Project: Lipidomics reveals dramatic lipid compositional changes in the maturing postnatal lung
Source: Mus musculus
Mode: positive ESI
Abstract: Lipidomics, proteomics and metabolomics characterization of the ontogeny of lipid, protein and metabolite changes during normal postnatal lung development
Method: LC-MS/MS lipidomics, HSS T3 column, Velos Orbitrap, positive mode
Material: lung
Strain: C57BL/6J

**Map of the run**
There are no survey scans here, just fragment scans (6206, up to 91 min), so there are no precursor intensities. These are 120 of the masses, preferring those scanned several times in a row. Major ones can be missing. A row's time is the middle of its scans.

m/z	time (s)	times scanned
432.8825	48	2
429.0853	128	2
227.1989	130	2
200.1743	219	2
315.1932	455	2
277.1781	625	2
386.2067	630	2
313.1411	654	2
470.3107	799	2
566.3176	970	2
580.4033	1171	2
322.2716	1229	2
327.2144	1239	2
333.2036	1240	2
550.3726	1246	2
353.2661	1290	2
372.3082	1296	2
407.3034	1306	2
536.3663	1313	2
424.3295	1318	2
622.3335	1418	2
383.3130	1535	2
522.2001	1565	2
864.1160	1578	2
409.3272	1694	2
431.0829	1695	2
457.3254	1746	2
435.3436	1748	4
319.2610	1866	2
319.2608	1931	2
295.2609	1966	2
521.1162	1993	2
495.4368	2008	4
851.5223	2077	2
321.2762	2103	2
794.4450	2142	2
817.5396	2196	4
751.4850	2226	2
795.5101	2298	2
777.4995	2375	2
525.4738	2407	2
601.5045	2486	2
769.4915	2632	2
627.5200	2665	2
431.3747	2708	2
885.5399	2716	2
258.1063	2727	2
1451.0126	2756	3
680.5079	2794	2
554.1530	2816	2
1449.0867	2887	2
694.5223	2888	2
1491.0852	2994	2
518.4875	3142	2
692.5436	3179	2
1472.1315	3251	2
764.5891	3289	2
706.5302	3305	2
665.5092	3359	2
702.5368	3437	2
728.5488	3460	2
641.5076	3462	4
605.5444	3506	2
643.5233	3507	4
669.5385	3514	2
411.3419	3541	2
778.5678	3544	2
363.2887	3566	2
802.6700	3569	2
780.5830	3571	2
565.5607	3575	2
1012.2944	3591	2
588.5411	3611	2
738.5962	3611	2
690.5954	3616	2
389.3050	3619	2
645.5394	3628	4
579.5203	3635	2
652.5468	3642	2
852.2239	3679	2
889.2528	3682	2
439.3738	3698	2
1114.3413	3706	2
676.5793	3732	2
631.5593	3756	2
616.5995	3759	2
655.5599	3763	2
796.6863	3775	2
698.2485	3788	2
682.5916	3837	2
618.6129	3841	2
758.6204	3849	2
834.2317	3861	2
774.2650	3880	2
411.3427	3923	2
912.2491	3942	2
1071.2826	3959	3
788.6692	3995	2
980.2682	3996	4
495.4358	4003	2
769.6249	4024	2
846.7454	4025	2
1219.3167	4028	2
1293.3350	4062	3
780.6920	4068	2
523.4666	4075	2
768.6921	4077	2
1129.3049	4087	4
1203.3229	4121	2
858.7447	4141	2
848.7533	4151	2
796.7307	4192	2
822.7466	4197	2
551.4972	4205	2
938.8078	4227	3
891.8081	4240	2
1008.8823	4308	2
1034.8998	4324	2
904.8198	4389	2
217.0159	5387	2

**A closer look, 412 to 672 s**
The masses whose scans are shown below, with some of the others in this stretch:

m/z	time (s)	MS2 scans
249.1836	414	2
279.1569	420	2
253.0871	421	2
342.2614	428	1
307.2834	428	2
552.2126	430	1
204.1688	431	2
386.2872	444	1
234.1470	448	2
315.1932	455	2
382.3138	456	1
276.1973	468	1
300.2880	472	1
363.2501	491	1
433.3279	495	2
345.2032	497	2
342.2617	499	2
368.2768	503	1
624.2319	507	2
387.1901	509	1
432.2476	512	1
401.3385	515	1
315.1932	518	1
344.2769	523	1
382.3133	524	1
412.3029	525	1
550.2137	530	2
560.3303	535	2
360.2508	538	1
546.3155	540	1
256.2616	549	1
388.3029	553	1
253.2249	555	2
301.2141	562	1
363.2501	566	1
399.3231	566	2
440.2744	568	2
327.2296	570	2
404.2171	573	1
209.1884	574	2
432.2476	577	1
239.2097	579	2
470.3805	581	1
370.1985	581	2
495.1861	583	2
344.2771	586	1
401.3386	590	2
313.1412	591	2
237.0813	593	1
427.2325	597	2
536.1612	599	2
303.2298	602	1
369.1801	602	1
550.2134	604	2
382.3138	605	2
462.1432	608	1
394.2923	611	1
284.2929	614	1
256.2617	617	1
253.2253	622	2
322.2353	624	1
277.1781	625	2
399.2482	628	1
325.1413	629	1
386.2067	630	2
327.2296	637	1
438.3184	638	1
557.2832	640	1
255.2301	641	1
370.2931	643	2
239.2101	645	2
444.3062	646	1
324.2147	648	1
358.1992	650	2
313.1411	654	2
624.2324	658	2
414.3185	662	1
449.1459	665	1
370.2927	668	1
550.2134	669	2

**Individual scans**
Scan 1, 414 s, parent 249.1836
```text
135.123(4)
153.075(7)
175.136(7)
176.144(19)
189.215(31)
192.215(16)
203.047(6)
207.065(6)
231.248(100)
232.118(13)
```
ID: The ion is C16H25O2+. A better scan would help confirm this. Much of the strong signal is not assigned to this ion.

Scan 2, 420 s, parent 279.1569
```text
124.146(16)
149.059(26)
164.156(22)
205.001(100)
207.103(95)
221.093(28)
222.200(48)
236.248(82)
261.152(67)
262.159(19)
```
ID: Ion formula probably C16H23O4+. Much of the strong signal is not assigned to this ion.

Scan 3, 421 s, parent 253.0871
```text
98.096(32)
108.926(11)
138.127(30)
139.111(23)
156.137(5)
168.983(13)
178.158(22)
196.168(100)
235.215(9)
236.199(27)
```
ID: Not annotated.

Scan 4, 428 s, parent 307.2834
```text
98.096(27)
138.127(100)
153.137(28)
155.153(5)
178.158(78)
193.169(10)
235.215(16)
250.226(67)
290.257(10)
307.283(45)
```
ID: C18H35N4+; most likely C18H34N4 as [M+H]+. No structure assigned.
Annotated peaks: 307.283 = precursor; 290.257 = C18H32N3+ (loss of NH3); 250.226 = C15H28N3+ (loss of C3H7N); 235.215 = C15H27N2+ (loss of C3H8N2); 193.169 = C12H21N2+; 178.158 = C12H20N+; 155.153 = C9H19N2+; 153.137 = C9H17N2+; 138.127 = C9H16N+; 98.096 = C6H12N+
Possible structures for C18H34N4 [M+H]+ (probability): CC1(C)CC(=NN=C2CC(C)(C)NC(C)(C)C2)CC(C)(C)N1, p=0.22; CCC1CC(=NN=C2CC(C)(C)NC(C)(C)C2)CC(C)(C)N1, p=0.09; none of these, p=0.69

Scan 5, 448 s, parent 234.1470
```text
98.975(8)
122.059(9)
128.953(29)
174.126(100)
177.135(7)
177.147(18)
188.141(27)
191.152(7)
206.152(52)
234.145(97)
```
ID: The ion is C14H20NO2+.
Annotated peaks: 234.145 = precursor; 206.152 = C13H20NO+ (loss of CO); 188.141 = C13H18N+ (loss of CH2O2); 174.126 = C12H16N+ (loss of C2H4O2); 122.059 = C7H8NO+

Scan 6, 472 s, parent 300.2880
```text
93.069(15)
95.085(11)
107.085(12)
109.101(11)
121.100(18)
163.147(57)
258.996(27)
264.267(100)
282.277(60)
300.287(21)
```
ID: C18H38NO2+; most likely C18H37NO2 as [M+H]+. No structure assigned.
Annotated peaks: 300.287 = precursor; 282.277 = C18H36NO+ (loss of H2O); 264.267 = C18H34N+ (loss of 2 H2O); 163.147 = C12H19+; 121.100 = C9H13+; 109.101 = C8H13+; 107.085 = C8H11+; 95.085 = C7H11+; 93.069 = C7H9+

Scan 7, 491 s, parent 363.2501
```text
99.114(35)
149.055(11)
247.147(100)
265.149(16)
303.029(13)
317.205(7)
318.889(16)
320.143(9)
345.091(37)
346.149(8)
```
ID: Ion formula probably C22H35O4+. Much of the strong signal is not assigned to this ion.

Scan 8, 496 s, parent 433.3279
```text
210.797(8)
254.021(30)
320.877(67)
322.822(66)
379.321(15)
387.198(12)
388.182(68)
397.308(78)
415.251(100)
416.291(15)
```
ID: Ion formula probably C27H45O4+. Much of the strong signal is not assigned to this ion.

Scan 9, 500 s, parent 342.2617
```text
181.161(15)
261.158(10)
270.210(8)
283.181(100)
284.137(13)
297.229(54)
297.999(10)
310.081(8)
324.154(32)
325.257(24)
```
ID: The ion is C19H36NO4+. A better scan would help confirm this. Much of the strong signal is not assigned to this ion.

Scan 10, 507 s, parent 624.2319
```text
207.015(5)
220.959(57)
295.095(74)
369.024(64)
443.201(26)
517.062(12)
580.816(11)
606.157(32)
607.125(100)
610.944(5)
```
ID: Reads as siloxane background ion. A better scan would help confirm this.

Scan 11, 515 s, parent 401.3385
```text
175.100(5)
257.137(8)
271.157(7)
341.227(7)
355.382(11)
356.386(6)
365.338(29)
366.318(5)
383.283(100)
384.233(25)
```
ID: Ion formula probably C27H45O2+. Much of the strong signal is not assigned to this ion.

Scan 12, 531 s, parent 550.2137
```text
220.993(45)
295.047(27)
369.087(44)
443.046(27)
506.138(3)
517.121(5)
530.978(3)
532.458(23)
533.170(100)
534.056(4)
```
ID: Reads as siloxane background ion. A better scan would help confirm this.

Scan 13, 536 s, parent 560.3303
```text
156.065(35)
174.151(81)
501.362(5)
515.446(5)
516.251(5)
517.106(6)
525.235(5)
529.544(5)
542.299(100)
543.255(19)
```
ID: Ion formula probably C28H51NO8P+.
Annotated peaks: 542.299 = C28H47O8P+•; 156.065 = C7H10NO3+

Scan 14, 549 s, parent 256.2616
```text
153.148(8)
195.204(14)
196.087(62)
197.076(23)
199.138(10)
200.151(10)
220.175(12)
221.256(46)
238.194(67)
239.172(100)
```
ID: Ion formula probably C16H34NO+. Much of the strong signal is not assigned to this ion.

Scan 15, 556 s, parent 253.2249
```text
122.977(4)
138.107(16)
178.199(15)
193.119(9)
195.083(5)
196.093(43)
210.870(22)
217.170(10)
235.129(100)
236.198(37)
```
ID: The ion is C15H29N2O+. A better scan would help confirm this. Much of the strong signal is not assigned to this ion.

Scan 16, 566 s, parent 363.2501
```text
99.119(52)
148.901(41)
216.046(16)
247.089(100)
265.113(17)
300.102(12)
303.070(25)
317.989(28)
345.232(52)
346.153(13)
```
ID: Ion formula probably C22H35O4+. Much of the strong signal is not assigned to this ion.

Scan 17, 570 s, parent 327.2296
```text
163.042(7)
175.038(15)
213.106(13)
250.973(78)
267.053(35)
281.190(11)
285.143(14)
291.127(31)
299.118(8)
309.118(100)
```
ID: Ion formula probably C22H31O2+. Much of the strong signal is not assigned to this ion.

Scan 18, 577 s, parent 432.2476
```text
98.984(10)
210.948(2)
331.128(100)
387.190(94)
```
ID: Mass differences fit C2H7N to 387.190. Tentative formulas, best first: C21H39NO6P+ 0.50. If right, neutral C21H38NO6P, [M+H]+. Under C21H39NO6P+: fragments: 387.190 C19H32O6P+, 331.128 C15H24O6P+, 98.984 H4O4P+.

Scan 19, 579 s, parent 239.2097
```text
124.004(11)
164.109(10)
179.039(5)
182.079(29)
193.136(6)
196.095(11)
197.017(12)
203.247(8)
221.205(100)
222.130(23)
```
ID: The ion is C14H27N2O+. A better scan would help confirm this. Much of the strong signal is not assigned to this ion.

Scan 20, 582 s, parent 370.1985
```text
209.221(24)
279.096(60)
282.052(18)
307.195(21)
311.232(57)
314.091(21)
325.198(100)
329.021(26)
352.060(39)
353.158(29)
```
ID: Ion formula probably C22H28NO4+. Much of the strong signal is not assigned to this ion.

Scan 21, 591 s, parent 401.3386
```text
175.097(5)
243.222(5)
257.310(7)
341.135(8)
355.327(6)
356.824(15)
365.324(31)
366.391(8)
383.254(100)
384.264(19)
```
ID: The ion is C27H45O2+. A better scan would help confirm this. Much of the strong signal is not assigned to this ion.

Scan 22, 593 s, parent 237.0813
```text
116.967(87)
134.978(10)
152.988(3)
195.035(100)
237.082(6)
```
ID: Reads as inorganic or metal-containing ion.

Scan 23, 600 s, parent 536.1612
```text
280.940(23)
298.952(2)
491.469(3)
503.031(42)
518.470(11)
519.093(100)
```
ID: Reads as siloxane background ion. A better scan would help confirm this.

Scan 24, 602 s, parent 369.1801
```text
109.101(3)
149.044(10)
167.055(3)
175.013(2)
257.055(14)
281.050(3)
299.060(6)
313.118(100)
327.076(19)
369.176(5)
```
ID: Ion formula probably C21H25N2O4+.
Annotated peaks: 369.176 = precursor; 313.118 = C17H17N2O4+ (loss of C4H8); 257.055 = C13H9N2O4+

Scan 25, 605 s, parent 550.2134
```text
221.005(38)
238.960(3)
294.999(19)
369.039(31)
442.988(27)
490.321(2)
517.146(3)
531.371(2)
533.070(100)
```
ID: Reads as siloxane background ion. A better scan would help confirm this.

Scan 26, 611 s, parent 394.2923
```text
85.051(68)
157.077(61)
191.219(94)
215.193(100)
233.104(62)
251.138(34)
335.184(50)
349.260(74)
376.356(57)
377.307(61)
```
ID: Ion formula probably C23H40NO4+. Much of the strong signal is not assigned to this ion.

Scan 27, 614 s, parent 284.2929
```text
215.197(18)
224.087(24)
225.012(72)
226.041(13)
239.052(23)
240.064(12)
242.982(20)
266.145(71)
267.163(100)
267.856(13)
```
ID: Ion formula probably C18H38NO+. Much of the strong signal is not assigned to this ion.

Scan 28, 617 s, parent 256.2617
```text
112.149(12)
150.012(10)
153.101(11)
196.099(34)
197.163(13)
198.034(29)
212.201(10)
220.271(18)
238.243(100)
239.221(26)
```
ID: Ion formula probably C16H34NO+. Much of the strong signal is not assigned to this ion.

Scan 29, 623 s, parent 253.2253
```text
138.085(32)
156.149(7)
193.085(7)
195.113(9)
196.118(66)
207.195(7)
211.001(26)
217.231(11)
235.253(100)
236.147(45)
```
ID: The ion is C15H29N2O+. A better scan would help confirm this. Much of the strong signal is not assigned to this ion.

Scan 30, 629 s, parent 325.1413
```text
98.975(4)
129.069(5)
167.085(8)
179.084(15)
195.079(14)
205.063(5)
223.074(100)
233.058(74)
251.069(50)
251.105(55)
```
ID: C20H21O4+; most likely C20H20O4 as [M+H]+. No structure assigned.
Annotated peaks: 251.105 = C17H15O2+ (loss of C3H6O2); 251.069 = C16H11O3+ (loss of C4H10O); 223.074 = C15H11O2+; 205.063 = C15H9O+; 195.079 = C14H11O+; 179.084 = C14H11+; 167.085 = C13H11+; 129.069 = C10H9+
Possible structures for C20H20O4 [M+H]+ (probability): diethyl (E)-2,3-diphenylbut-2-enedioate, CCOC(=O)C(=C(C(=O)OCC)c1ccccc1)c1ccccc1, p=0.18; none of these, p=0.82

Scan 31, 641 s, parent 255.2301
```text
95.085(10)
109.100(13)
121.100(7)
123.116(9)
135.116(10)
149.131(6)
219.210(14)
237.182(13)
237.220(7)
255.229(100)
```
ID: The ion is C16H31O2+.
Annotated peaks: 255.229 = precursor; 237.220 = C16H29O+ (loss of H2O); 219.210 = C16H27+ (loss of 2 H2O); 135.116 = C10H15+; 123.116 = C9H15+; 121.100 = C9H13+; 109.100 = C8H13+; 95.085 = C7H11+

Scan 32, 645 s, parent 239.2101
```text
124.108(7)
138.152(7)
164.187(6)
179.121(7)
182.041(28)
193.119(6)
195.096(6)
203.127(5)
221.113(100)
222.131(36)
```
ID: The ion is C14H27N2O+. A better scan would help confirm this. Much of the strong signal is not assigned to this ion.

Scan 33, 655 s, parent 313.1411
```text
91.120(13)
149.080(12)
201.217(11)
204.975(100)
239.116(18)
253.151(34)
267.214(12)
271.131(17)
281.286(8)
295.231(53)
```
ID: Ion formula probably C19H21O4+. Much of the strong signal is not assigned to this ion.

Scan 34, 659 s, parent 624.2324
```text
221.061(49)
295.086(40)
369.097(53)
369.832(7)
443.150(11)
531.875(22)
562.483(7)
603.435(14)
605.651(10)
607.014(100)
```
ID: Reads as siloxane background ion. A better scan would help confirm this.

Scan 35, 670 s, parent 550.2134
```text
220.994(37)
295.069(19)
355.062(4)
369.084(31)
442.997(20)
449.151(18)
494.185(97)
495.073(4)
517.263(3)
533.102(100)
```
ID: Reads as siloxane background ion. A better scan would help confirm this.

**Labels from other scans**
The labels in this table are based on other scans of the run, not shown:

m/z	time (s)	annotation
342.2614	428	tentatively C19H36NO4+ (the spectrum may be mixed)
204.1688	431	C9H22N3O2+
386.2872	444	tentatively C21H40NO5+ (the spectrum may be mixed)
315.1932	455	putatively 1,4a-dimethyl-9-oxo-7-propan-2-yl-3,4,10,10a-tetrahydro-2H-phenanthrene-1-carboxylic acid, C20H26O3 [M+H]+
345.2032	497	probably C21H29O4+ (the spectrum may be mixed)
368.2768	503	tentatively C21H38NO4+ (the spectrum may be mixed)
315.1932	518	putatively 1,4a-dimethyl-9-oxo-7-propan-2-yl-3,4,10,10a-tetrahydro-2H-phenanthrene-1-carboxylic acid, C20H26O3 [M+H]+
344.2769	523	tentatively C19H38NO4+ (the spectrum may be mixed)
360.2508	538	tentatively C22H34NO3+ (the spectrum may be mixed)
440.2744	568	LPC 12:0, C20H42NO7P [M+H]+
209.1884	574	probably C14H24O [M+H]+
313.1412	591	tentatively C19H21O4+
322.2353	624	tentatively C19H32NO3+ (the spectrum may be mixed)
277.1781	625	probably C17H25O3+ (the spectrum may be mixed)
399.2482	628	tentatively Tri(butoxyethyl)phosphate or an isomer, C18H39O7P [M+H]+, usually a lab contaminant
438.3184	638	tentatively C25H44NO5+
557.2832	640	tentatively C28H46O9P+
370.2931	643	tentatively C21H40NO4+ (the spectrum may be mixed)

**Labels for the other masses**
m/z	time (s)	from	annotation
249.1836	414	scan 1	probably C16H25O2+ (the spectrum may be mixed)
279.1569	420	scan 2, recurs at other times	tentatively C16H23O4+ (the spectrum may be mixed) (perhaps background, or a peak's tail)
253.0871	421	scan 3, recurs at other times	unassigned (perhaps background, or a peak's tail)
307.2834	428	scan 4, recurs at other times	probably C18H34N4 [M+H]+ (perhaps background, or a peak's tail)
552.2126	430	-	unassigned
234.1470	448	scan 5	C14H20NO2+
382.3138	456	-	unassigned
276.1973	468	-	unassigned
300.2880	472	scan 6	probably C18H37NO2 [M+H]+
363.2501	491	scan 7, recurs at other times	tentatively C22H35O4+ (the spectrum may be mixed) (perhaps background, or a peak's tail)
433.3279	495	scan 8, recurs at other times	tentatively C27H45O4+ (the spectrum may be mixed) (perhaps background, or a peak's tail)
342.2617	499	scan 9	probably C19H36NO4+ (the spectrum may be mixed)
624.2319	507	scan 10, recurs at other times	probably a siloxane background ion (perhaps background, or a peak's tail)
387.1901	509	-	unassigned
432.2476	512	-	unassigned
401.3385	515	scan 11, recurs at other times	tentatively C27H45O2+ (the spectrum may be mixed) (perhaps background, or a peak's tail)
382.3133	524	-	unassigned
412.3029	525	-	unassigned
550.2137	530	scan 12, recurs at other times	probably a siloxane background ion (perhaps background, or a peak's tail)
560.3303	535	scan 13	tentatively C28H51NO8P+
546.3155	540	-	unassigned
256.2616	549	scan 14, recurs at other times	tentatively C16H34NO+ (the spectrum may be mixed) (perhaps background, or a peak's tail)
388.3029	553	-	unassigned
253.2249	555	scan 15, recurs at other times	probably C15H29N2O+ (the spectrum may be mixed) (perhaps background, or a peak's tail)
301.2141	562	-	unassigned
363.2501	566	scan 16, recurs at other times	tentatively C22H35O4+ (the spectrum may be mixed) (perhaps background, or a peak's tail)
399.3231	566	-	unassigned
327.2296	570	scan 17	tentatively C22H31O2+ (the spectrum may be mixed)
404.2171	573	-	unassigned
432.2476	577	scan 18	unassigned
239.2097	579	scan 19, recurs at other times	probably C14H27N2O+ (the spectrum may be mixed) (perhaps background, or a peak's tail)
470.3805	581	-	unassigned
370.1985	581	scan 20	tentatively C22H28NO4+ (the spectrum may be mixed)
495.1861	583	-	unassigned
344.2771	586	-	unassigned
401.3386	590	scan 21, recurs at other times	probably C27H45O2+ (the spectrum may be mixed) (perhaps background, or a peak's tail)
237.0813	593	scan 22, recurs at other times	probably an inorganic or metal-containing ion (perhaps background, or a peak's tail)
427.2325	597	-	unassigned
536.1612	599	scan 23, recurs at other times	probably a siloxane background ion (perhaps background, or a peak's tail)
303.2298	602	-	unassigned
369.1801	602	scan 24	tentatively C21H25N2O4+
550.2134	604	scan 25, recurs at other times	probably a siloxane background ion (perhaps background, or a peak's tail)
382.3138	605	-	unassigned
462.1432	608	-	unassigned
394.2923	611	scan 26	tentatively C23H40NO4+ (the spectrum may be mixed)
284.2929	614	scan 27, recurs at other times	tentatively C18H38NO+ (the spectrum may be mixed) (perhaps background, or a peak's tail)
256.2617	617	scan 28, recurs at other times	tentatively C16H34NO+ (the spectrum may be mixed) (perhaps background, or a peak's tail)
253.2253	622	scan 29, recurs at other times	probably C15H29N2O+ (the spectrum may be mixed) (perhaps background, or a peak's tail)
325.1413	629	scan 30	probably C20H20O4 [M+H]+
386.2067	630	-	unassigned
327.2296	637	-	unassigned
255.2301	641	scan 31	C16H31O2+
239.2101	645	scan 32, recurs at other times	probably C14H27N2O+ (the spectrum may be mixed) (perhaps background, or a peak's tail)
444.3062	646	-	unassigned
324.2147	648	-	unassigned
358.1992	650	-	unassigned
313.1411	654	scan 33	tentatively C19H21O4+ (the spectrum may be mixed)
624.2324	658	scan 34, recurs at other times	probably a siloxane background ion (perhaps background, or a peak's tail)
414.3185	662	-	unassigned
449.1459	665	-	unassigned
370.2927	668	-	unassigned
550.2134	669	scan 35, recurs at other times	probably a siloxane background ion (perhaps background, or a peak's tail)